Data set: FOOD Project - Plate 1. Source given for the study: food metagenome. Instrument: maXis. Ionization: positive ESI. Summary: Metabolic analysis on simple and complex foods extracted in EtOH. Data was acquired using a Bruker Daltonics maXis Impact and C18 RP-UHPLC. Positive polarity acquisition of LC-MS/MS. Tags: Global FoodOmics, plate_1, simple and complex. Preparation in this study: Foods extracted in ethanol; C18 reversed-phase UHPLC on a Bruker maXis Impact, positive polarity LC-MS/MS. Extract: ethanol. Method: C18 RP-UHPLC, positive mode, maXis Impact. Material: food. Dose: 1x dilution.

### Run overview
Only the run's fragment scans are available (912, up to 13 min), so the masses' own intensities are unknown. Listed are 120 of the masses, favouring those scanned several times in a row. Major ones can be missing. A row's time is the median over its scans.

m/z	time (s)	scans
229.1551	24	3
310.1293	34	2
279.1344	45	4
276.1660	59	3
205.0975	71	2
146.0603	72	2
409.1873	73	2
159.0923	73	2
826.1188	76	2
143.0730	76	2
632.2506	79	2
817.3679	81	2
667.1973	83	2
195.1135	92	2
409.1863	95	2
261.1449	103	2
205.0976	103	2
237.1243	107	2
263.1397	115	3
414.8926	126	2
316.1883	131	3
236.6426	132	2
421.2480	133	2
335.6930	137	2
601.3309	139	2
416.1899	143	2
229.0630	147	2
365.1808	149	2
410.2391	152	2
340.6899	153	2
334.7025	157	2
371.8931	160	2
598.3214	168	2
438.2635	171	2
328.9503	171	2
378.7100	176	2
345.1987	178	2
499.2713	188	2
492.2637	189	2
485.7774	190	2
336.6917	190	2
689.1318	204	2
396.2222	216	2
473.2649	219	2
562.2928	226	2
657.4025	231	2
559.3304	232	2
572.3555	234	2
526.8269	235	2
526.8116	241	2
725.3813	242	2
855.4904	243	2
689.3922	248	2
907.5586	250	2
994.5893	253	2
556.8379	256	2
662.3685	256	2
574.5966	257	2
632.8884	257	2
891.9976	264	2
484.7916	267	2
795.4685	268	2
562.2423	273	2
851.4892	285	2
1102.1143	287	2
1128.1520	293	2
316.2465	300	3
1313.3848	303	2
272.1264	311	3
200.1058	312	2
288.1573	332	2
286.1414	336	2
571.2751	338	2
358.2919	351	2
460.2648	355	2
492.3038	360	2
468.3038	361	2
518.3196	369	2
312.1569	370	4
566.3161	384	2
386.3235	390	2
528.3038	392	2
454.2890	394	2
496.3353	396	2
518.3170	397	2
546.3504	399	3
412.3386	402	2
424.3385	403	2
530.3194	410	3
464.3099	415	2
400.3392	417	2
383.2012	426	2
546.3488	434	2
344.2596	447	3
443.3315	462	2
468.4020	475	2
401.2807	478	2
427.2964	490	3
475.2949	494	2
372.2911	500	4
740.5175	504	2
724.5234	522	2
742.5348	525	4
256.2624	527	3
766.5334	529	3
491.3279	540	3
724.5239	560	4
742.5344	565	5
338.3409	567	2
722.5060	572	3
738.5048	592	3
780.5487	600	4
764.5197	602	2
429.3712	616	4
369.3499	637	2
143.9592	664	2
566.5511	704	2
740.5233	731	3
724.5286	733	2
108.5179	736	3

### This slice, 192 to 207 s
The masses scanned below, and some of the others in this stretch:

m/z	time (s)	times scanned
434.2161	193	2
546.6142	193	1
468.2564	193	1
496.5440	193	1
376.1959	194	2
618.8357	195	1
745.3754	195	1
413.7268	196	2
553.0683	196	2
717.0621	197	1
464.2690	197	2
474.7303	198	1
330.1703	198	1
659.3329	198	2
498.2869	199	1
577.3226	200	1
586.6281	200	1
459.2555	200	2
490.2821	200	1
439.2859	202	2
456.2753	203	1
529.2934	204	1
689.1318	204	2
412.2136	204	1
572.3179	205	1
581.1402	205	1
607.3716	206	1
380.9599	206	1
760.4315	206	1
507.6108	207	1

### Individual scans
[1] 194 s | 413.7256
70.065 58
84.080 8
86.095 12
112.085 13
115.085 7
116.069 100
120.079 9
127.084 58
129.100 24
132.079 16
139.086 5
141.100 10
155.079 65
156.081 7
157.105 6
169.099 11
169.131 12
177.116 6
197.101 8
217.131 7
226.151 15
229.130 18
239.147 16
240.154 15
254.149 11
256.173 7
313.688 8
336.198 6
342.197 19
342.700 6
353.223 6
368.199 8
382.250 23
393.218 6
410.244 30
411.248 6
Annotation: Low-mass fragments fit 116.069 C5H10NO2+, 115.085 C5H11N2O+, 86.095 C5H12N+, 84.080 C5H10N+, 70.065 C4H8N+. Commonly read as 70.065 (proline immonium), though other structures fit. No confident formula. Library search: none.

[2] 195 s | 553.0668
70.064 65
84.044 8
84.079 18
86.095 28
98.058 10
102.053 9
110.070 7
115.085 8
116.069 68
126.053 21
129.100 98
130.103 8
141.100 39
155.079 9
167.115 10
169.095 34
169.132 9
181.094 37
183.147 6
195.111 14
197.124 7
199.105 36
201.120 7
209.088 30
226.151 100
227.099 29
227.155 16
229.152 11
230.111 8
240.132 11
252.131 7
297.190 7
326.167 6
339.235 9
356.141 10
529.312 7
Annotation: Low-mass fragments fit 116.069 C5H10NO2+, 102.053 C4H8NO2+, 86.095 C5H12N+, 84.079 C5H10N+, 70.064 C4H8N+. Commonly read as 86.095 (leucine or isoleucine immonium), 84.079 (lysine or pipecolate immonium), 70.064 (proline immonium), though other structures fit. No confident formula. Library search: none.

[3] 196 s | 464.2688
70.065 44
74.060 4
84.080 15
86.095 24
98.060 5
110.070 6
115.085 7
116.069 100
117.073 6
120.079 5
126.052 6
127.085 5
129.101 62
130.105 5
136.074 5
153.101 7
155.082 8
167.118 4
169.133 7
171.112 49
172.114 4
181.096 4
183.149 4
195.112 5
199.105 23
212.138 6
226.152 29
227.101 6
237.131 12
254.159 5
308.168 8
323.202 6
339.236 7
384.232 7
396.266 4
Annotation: Low-mass fragments fit 116.069 C5H10NO2+, 115.085 C5H11N2O+, 86.095 C5H12N+, 84.080 C5H10N+, 70.065 C4H8N+. Commonly read as 86.095 (leucine or isoleucine immonium), 84.080 (lysine or pipecolate immonium), 70.065 (proline immonium), though other structures fit. No confident formula. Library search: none.

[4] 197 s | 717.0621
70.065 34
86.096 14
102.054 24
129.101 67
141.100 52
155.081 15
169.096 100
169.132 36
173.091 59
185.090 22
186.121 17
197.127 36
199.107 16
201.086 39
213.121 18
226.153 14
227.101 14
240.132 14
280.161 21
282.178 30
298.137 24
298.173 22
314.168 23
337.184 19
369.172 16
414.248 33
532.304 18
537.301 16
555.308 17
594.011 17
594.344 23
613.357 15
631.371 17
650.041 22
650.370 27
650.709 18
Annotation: Low-mass fragments fit 102.054 C4H8NO2+, 86.096 C5H12N+, 70.065 C4H8N+. Commonly read as 70.065 (proline immonium), though other structures fit. No confident formula. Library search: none.

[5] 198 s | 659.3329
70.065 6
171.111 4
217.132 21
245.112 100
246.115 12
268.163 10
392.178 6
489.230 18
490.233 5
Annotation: Assigned ions: 217.132 C13H17N2O+, 171.111 C8H15N2O2+, 70.065 C4H8N+. [M+H]+ of C32H46N6O9; probably CC(NC(=O)C(N)C(C)C)C(=O)N1CCCC1C(=O)NC(Cc1ccccc1)C(=O)N1CCCC1C(=O)NC(CCC(=O)O)C(=O)O or a near isomer. Class: Carboxylic acids and derivatives.

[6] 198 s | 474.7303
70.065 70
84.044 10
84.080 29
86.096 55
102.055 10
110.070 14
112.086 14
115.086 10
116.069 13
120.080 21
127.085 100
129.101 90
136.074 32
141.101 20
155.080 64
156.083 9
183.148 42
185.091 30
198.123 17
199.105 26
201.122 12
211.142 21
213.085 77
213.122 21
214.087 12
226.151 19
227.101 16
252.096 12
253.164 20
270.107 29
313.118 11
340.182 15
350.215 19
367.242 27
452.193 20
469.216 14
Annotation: Low-mass fragments fit 116.069 C5H10NO2+, 115.086 C5H11N2O+, 86.096 C5H12N+, 84.080 C5H10N+, 70.065 C4H8N+. Commonly read as 86.096 (leucine or isoleucine immonium), 84.080 (lysine or pipecolate immonium), 70.065 (proline immonium), though other structures fit. No confident formula. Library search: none.

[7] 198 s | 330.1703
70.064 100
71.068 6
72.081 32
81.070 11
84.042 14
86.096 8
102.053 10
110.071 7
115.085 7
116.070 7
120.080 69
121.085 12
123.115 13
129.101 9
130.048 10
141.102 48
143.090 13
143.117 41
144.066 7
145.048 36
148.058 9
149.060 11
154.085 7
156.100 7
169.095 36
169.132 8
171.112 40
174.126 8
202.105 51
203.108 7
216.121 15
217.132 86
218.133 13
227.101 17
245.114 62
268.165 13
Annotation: Tentatively Reticuline, COc1ccc(CC2c3cc(O)c(OC)cc3CCN2C)cc1O (C19H23NO4, [M+H]+). This scan alone may not settle the call.
Candidates for C19H23NO4 [M+H]+, with the chance of each:
Reticuline, COc1ccc(CC2c3cc(O)c(OC)cc3CCN2C)cc1O (0.53)
COc1ccc(CC2c3cc(OC)c(O)cc3CCN2C)cc1O (0.03)
other (0.44)

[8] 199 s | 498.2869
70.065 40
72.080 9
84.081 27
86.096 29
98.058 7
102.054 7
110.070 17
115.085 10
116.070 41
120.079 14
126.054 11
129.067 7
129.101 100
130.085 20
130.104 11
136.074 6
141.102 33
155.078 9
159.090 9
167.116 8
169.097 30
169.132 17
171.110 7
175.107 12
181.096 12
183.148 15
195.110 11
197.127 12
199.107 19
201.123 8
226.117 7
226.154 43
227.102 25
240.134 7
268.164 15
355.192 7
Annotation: Ion formula probably C20H45NNaO11+. This ion alone may not settle the call.

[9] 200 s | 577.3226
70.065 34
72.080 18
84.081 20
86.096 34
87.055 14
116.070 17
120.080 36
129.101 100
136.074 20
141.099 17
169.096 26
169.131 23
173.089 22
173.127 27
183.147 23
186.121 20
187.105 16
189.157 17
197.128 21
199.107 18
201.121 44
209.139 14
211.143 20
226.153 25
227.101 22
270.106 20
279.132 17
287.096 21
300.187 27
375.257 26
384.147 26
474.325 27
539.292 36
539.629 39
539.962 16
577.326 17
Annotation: Low-mass fragments fit 116.070 C5H10NO2+, 86.096 C5H12N+, 84.081 C5H10N+, 72.080 C4H10N+, 70.065 C4H8N+. Commonly read as 86.096 (leucine or isoleucine immonium), 84.081 (lysine or pipecolate immonium), 70.065 (proline immonium), though other structures fit. No confident formula. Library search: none.

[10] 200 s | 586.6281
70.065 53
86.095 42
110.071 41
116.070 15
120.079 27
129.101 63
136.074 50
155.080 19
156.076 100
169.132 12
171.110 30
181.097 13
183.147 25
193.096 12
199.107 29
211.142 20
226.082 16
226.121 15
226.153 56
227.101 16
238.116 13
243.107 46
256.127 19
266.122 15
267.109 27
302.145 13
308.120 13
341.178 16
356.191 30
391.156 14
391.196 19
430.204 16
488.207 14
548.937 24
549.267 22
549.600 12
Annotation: Low-mass fragments fit 116.070 C5H10NO2+, 86.095 C5H12N+, 70.065 C4H8N+. Commonly read as 86.095 (leucine or isoleucine immonium), 70.065 (proline immonium), though other structures fit. No confident formula. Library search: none.

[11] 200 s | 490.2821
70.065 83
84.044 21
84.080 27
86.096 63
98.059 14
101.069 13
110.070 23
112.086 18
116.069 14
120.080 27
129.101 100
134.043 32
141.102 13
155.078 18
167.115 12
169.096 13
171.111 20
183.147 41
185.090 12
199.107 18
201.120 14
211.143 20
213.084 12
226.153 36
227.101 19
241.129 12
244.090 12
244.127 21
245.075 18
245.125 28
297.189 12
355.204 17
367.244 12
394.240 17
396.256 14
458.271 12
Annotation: Low-mass fragments fit 116.069 C5H10NO2+, 101.069 C4H9N2O+, 86.096 C5H12N+, 84.080 C5H10N+, 70.065 C4H8N+. Commonly read as 86.096 (leucine or isoleucine immonium), 84.080 (lysine or pipecolate immonium), 70.065 (proline immonium), though other structures fit. No confident formula. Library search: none.

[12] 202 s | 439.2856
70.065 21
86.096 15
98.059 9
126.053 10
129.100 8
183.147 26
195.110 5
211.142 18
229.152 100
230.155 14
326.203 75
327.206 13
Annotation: Assigned product ions: 326.203 C16H28N3O4+, 229.152 C11H21N2O3+, 183.147 C10H19N2O+. Likely formula C22H38N4O5 ([M+H]+, ion C22H39N4O5+).
Candidates for C22H38N4O5 [M+H]+, with the chance of each:
CC(C)CC(N)C(=O)N1CCCC1C(=O)N1CCCC1C(=O)NC(CC(C)C)C(=O)O (0.13)
CCC(C)C(N)C(=O)N1CCCC1C(=O)N1CCCC1C(=O)NC(CC(C)C)C(=O)O (in silico) (0.06)
CCC(C)C(N)C(=O)N1CCCC1C(=O)N1CCCC1C(=O)NC(C(=O)O)C(C)CC (in silico) (0.05)
CCC(C)C(NC(=O)C1CCCN1C(=O)C1CCCN1C(=O)C(N)CC(C)C)C(=O)O (in silico) (0.04)
other (0.72)

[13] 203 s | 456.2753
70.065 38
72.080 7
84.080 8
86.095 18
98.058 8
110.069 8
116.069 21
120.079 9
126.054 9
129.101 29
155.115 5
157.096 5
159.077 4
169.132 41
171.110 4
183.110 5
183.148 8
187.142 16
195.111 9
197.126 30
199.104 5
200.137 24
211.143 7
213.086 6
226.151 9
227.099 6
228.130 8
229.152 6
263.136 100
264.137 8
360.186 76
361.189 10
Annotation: Likely formula C21H37N5O6 ([M+H]+, ion C21H38N5O6+).

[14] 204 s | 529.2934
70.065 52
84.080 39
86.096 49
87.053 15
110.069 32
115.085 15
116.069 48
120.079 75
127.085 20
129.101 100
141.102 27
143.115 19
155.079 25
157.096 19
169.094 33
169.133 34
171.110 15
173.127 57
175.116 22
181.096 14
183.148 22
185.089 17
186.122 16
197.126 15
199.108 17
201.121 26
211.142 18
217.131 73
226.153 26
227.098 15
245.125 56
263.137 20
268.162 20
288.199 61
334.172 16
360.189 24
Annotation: Low-mass fragments fit 116.069 C5H10NO2+, 115.085 C5H11N2O+, 86.096 C5H12N+, 84.080 C5H10N+, 70.065 C4H8N+. Commonly read as 86.096 (leucine or isoleucine immonium), 84.080 (lysine or pipecolate immonium), 70.065 (proline immonium), though other structures fit. No confident formula. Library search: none.

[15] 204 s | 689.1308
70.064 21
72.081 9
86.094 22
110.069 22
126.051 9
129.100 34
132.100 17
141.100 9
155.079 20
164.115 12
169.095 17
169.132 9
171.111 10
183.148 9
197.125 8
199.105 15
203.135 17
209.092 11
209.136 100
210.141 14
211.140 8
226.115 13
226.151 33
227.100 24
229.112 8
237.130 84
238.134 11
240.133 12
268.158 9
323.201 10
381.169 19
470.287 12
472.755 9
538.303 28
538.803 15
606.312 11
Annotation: Low-mass fragments fit 86.094 C5H12N+, 72.081 C4H10N+, 70.064 C4H8N+. Commonly read as 86.094 (leucine or isoleucine immonium), 70.064 (proline immonium), though other structures fit. No confident formula. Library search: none.

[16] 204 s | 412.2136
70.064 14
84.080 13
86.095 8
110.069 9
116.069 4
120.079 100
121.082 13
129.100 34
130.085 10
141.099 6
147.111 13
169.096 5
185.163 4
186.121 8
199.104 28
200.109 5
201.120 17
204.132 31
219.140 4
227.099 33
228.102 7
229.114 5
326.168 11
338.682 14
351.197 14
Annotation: Ion formula probably C17H34NO10+. This scan alone may not settle the call.

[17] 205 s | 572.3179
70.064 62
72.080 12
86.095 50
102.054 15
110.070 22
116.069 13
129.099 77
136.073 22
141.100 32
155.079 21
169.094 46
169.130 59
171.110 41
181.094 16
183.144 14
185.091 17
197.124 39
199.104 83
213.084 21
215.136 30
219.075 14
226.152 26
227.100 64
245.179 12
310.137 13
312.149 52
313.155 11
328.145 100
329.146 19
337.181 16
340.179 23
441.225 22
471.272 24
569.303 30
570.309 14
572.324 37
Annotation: Low-mass fragments fit 116.069 C5H10NO2+, 102.054 C4H8NO2+, 86.095 C5H12N+, 72.080 C4H10N+, 70.064 C4H8N+. Commonly read as 86.095 (leucine or isoleucine immonium), 70.064 (proline immonium), though other structures fit. No confident formula. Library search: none.

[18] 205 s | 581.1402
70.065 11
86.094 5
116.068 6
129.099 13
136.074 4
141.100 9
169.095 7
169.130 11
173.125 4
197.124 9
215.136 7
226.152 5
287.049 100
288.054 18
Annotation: Low-mass fragments fit 116.068 C5H10NO2+, 70.065 C4H8N+. No confident formula. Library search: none.

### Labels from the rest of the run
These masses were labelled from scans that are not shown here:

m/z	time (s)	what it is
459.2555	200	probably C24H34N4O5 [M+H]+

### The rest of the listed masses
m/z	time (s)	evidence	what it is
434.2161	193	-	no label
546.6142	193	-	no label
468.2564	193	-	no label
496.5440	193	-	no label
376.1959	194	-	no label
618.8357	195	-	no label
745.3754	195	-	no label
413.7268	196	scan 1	no label
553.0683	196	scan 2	no label
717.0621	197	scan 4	no label
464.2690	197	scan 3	no label
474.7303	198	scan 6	no label
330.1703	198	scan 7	tentatively Reticuline, C19H23NO4 [M+H]+
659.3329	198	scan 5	likely CC(NC(=O)C(N)C(C)C)C(=O)N1CCCC1C(=O)NC(Cc1ccccc1)C(=O)N1CCCC1C(=O)NC(CCC(=O)O)C(=O)O or an isomer, C32H46N6O9 [M+H]+
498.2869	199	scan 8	tentatively C20H45NNaO11+
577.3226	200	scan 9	no label
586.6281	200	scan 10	no label
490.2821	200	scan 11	no label
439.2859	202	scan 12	probably C22H38N4O5 [M+H]+
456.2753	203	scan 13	probably C21H37N5O6 [M+H]+
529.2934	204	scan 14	no label
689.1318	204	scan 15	no label
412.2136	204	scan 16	tentatively C17H34NO10+
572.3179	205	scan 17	no label
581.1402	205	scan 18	no label
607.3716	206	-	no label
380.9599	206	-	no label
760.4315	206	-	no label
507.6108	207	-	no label